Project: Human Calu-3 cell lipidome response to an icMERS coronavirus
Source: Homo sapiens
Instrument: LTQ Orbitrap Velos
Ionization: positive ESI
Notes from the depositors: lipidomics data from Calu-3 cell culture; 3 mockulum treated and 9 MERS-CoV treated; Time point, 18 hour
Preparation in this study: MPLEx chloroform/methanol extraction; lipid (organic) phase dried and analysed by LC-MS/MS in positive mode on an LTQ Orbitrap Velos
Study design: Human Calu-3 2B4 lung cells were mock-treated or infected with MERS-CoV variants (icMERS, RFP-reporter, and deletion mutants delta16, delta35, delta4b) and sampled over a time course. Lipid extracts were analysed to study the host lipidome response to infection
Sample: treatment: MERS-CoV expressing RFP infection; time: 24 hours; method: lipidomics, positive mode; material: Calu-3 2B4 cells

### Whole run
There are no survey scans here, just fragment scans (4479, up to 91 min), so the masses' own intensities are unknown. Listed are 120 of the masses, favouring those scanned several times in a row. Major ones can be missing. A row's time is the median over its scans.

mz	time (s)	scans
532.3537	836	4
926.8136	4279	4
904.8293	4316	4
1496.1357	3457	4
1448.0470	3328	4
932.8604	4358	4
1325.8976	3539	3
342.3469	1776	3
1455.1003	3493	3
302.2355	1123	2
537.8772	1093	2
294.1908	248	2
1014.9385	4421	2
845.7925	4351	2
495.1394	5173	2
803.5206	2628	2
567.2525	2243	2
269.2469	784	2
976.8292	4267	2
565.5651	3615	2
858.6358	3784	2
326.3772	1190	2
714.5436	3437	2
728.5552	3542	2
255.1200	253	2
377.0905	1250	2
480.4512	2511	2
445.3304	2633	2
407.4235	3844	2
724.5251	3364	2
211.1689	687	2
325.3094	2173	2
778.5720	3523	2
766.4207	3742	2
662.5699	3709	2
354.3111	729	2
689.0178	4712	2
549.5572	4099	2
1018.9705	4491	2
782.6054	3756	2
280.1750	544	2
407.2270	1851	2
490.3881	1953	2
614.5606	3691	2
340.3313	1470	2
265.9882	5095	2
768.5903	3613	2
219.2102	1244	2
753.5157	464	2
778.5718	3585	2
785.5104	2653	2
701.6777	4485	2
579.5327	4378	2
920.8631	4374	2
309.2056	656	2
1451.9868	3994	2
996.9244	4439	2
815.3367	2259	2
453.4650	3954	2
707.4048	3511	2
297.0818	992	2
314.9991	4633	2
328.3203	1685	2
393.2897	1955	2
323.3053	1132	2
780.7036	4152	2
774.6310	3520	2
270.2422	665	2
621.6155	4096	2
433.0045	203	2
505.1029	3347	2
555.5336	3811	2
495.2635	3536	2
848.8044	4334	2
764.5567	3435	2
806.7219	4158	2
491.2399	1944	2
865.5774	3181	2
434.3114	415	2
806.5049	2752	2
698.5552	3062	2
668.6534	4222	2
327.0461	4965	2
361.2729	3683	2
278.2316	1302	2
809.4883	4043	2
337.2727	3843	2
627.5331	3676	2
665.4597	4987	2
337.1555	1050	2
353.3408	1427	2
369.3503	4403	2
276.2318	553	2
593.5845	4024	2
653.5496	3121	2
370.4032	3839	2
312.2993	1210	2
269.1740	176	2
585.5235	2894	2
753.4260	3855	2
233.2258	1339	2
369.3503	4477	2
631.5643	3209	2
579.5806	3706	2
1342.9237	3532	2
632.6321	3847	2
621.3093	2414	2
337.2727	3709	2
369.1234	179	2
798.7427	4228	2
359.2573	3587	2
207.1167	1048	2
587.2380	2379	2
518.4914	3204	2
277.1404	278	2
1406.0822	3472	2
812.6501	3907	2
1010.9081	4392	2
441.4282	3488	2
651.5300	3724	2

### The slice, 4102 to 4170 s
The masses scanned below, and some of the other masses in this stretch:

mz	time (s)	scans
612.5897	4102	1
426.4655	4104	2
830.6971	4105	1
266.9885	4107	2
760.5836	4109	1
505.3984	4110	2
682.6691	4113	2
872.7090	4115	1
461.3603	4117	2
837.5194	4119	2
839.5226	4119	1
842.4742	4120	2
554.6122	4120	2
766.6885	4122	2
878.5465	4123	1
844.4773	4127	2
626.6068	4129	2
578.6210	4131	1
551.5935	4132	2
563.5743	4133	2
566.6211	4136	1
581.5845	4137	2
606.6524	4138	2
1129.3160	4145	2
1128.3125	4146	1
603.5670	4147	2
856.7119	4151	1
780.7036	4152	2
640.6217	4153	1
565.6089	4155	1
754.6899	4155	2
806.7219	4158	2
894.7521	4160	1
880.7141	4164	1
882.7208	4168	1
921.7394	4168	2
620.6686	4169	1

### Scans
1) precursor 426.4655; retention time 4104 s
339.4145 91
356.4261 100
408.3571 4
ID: Composition C28H60NO+; not identified further. This scan alone may not settle the call.

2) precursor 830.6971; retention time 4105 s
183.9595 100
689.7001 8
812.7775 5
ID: Best ion formula, uncertain: C48H97NO7P+. This scan alone may not settle the call. Much of the strong signal is not assigned to this ion.

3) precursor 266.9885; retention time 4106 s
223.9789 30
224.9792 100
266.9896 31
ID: Reads as inorganic or metal-containing ion.

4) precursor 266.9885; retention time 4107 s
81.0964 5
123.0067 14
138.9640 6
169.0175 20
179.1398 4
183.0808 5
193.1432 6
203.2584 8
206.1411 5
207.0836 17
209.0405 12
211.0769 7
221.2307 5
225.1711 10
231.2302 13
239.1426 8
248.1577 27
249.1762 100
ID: Reads as inorganic or metal-containing ion. This scan alone may not settle the call.

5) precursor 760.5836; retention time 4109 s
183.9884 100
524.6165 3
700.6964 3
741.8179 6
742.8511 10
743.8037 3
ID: Best ion formula, uncertain: C42H83NO8P+. This scan alone may not settle the call.

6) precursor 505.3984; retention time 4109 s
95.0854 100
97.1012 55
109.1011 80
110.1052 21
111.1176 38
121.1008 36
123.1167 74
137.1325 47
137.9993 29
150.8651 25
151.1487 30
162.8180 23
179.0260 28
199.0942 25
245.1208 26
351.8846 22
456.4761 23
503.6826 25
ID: Best ion formula, uncertain: C30H53N2O4+. This scan alone may not settle the call.
Peak formulas, by exact mass: 95.0854 C7H11+; 97.1012 C7H13+; 109.1011 C8H13+; 111.1176 C8H15+; 121.1008 C9H13+; 123.1167 C9H15+; 137.1325 C10H17+; 151.1487 C11H19+

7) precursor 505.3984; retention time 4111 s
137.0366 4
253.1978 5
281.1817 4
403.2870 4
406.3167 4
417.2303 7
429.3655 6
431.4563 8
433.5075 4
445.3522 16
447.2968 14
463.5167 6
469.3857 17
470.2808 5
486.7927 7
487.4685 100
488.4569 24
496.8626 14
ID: Best ion formula, uncertain: C30H53N2O4+. This scan alone may not settle the call.

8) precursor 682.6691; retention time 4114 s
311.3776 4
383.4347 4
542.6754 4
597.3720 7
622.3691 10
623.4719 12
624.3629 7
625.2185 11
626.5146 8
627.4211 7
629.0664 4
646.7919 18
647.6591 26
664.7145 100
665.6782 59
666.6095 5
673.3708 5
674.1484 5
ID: Best ion formula, uncertain: C43H88NO4+.

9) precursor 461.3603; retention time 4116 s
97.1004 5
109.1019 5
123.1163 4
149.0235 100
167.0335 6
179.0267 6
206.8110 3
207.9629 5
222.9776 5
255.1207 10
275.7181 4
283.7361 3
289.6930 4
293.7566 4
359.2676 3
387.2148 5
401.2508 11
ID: Best ion formula, uncertain: C29H49O4+.
Peak formulas, by exact mass: 97.1004 C7H13+; 109.1019 C8H13+; 123.1163 C9H15+; 149.0235 C8H5O3+; 167.0335 C8H7O4+
Chance of each structure for C29H48O4 [M+H]+: 1-O-decyl 2-O-undecyl benzene-1,2-dicarboxylate, CCCCCCCCCCCOC(=O)c1ccccc1C(=O)OCCCCCCCCCC, p=0.06; 2-henicosoxycarbonylbenzoic acid, CCCCCCCCCCCCCCCCCCCCCOC(=O)c1ccccc1C(=O)O, p=0.05; something else, p=0.89

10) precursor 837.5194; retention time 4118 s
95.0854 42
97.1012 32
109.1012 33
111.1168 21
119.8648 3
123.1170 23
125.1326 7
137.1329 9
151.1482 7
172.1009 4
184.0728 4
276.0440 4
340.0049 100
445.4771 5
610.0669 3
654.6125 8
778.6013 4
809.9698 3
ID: Small ions: 151.1482 C11H19+, 137.1329 C10H17+, 125.1326 C9H17+, 123.1170 C9H15+, 111.1168 C8H15+, 109.1012 C8H13+, 97.1012 C7H13+, 95.0854 C7H11+. Formula: undetermined. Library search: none.

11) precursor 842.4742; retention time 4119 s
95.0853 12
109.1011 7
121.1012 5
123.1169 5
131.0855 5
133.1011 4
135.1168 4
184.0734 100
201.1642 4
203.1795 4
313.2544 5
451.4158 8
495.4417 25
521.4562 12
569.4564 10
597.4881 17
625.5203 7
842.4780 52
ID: Small ions: 123.1169 C9H15+, 121.1012 C9H13+, 109.1011 C8H13+, 95.0853 C7H11+. Formula: undetermined. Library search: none.

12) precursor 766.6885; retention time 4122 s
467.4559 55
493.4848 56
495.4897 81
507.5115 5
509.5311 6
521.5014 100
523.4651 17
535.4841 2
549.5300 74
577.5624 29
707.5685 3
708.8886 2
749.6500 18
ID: Composition C47H92NO6+; not identified further. This scan alone may not settle the call.

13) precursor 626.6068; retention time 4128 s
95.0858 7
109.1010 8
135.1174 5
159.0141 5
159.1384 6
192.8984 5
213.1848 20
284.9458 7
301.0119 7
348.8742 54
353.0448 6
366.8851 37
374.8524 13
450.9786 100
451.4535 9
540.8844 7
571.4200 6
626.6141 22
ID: Best ion formula, uncertain: C39H80NO4+. This scan alone may not settle the call. Much of the strong signal is not assigned to this ion.

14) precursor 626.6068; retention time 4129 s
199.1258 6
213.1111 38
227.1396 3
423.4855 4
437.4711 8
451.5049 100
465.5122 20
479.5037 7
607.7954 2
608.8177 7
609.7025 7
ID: Best ion formula, uncertain: C39H80NO4+. This scan alone may not settle the call.

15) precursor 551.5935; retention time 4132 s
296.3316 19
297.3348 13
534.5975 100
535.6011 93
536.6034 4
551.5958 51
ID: Reads as inorganic or metal-containing ion.

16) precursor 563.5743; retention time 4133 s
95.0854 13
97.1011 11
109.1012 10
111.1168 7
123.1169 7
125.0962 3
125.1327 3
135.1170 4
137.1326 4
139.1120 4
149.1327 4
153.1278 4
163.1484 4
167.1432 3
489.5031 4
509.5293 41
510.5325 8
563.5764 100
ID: Best ion formula, uncertain: C38H75O2+. This scan alone may not settle the call.
Peak formulas, by exact mass: 95.0854 C7H11+; 97.1011 C7H13+; 109.1012 C8H13+; 111.1168 C8H15+; 123.1169 C9H15+; 125.0962 C8H13O+; 125.1327 C9H17+; 135.1170 C10H15+; 137.1326 C10H17+; 139.1120 C9H15O+; 149.1327 C11H17+; 153.1278 C10H17O+; 163.1484 C12H19+; 167.1432 C11H19O+; 489.5031 C34H65O+ (loss of C4H10O); 509.5293 C34H69O2+ (loss of C4H6); 563.5764 C38H75O2+ precursor

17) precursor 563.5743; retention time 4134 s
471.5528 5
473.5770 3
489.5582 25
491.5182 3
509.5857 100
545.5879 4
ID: Reads as inorganic or metal-containing ion. This scan alone may not settle the call.

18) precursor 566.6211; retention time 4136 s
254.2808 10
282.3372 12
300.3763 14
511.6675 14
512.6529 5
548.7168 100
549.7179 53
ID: Best ion formula, uncertain: C38H80NO+. This scan alone may not settle the call.

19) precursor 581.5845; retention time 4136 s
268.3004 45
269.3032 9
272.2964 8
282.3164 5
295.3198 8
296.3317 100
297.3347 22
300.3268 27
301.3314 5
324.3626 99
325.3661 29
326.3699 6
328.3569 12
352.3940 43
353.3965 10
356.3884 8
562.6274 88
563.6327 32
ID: Best ion formula, uncertain: C38H77O3+. This ion alone may not settle the call.

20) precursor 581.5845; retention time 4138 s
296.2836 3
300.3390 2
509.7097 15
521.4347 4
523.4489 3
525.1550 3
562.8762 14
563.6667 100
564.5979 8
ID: Reads as inorganic or metal-containing ion.

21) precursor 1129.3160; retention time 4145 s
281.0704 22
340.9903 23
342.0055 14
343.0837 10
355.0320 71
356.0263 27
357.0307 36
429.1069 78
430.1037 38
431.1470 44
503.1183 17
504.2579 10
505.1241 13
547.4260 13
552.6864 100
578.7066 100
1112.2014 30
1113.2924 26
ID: Reads as siloxane background ion. This scan alone may not settle the call.

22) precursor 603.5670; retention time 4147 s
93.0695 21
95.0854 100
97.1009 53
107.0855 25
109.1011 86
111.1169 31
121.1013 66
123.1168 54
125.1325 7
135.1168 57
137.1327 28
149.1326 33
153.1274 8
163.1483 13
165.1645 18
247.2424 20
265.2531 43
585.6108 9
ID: Small ions: 165.1645 C12H21+, 163.1483 C12H19+, 153.1274 C10H17O+, 149.1326 C11H17+, 137.1327 C10H17+, 135.1168 C10H15+, 125.1325 C9H17+, 123.1168 C9H15+, 121.1013 C9H13+, 111.1169 C8H15+, 109.1011 C8H13+, 107.0855 C8H11+, 97.1009 C7H13+, 95.0854 C7H11+, 93.0695 C7H9+. Formula candidates: C40H75O3+ 0.46; C35H75N2O5+ 0.08. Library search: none. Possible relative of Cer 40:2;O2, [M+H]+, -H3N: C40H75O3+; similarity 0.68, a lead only.

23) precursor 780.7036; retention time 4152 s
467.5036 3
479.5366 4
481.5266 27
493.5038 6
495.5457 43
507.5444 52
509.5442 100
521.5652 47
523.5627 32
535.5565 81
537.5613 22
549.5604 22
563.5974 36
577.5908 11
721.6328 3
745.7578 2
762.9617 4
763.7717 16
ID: Composition C48H94NO6+; not identified further. This scan alone may not settle the call.

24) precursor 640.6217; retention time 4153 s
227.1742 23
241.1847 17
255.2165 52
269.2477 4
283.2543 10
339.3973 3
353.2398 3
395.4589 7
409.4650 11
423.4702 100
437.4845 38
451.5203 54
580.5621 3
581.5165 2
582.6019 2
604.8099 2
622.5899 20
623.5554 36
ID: Best ion formula, uncertain: C40H82NO4+. This scan alone may not settle the call. Much of the strong signal is not assigned to this ion.

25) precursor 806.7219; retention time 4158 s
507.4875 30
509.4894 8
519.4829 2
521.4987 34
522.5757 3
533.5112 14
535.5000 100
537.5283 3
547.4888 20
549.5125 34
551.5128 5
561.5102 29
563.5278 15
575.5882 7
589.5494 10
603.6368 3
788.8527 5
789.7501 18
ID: Composition C50H96NO6+; not identified further. This scan alone may not settle the call.

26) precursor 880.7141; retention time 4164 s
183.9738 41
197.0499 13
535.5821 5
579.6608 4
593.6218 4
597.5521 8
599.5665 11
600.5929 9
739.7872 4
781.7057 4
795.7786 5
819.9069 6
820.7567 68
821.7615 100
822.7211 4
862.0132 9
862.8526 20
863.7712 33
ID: Best ion formula, uncertain: C52H99NO7P+. This scan alone may not settle the call. Much of the strong signal is not assigned to this ion.

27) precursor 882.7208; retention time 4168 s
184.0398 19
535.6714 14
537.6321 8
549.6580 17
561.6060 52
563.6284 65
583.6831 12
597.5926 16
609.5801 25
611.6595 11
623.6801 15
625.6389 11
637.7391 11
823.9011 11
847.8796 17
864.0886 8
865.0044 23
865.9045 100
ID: Best ion formula, uncertain: C52H99NO7P+. What was isolated is the M+2 isotope of that ion.

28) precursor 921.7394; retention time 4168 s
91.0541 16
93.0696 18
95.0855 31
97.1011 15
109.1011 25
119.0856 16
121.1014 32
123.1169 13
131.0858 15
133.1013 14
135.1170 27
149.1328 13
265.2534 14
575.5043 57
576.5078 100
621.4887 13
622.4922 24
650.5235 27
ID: Small ions: 149.1328 C11H17+, 135.1170 C10H15+, 133.1013 C10H13+, 131.0858 C10H11+, 123.1169 C9H15+, 121.1014 C9H13+, 119.0856 C9H11+, 109.1011 C8H13+, 97.1011 C7H13+, 95.0855 C7H11+, 93.0696 C7H9+, 91.0541 C7H7+. Commonly read as 91.0541 (benzyl or tropylium), though other structures fit. Formula: undetermined. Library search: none.

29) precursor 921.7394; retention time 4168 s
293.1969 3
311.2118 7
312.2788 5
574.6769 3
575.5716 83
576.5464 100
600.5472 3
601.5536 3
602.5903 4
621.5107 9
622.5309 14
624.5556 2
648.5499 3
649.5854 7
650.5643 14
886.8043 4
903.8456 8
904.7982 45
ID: Best ion formula, uncertain: C54H102N2O7P+. This ion alone may not settle the call.

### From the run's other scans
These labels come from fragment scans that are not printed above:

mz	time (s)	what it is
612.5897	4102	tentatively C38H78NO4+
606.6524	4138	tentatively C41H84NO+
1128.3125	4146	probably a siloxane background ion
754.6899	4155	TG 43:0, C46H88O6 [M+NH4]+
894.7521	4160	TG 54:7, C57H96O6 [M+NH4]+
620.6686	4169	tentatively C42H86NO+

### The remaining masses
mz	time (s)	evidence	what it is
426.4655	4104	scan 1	probably C28H60NO+
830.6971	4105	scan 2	tentatively C48H97NO7P+ (the spectrum may be mixed)
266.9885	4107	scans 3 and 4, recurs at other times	probably an inorganic or metal-containing ion (perhaps background, or a peak's tail)
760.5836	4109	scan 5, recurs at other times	tentatively C42H83NO8P+ (perhaps background, or a peak's tail)
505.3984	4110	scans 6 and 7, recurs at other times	tentatively C30H53N2O4+ (perhaps background, or a peak's tail)
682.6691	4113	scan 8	tentatively C43H88NO4+
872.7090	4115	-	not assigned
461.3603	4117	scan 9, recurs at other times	tentatively C29H49O4+ (perhaps background, or a peak's tail)
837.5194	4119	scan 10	not assigned
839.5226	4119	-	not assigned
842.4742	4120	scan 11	not assigned
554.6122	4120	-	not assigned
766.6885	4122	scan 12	probably C47H92NO6+
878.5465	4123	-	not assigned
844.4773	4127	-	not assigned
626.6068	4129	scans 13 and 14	tentatively C39H80NO4+ (the spectrum may be mixed)
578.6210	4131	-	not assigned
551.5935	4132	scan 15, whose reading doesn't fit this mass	not assigned
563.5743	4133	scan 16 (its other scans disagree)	tentatively C38H75O2+
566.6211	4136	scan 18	tentatively C38H80NO+
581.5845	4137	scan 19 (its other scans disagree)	tentatively C38H77O3+
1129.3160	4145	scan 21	probably a siloxane background ion
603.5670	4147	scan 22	not assigned
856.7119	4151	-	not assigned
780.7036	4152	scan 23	probably C48H94NO6+
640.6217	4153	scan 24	tentatively C40H82NO4+ (the spectrum may be mixed)
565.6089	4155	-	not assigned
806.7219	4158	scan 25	probably C50H96NO6+
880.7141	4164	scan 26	tentatively C52H99NO7P+ (the spectrum may be mixed)
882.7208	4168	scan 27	perhaps an isotope peak of C52H99NO7P+
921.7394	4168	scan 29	tentatively C54H102N2O7P+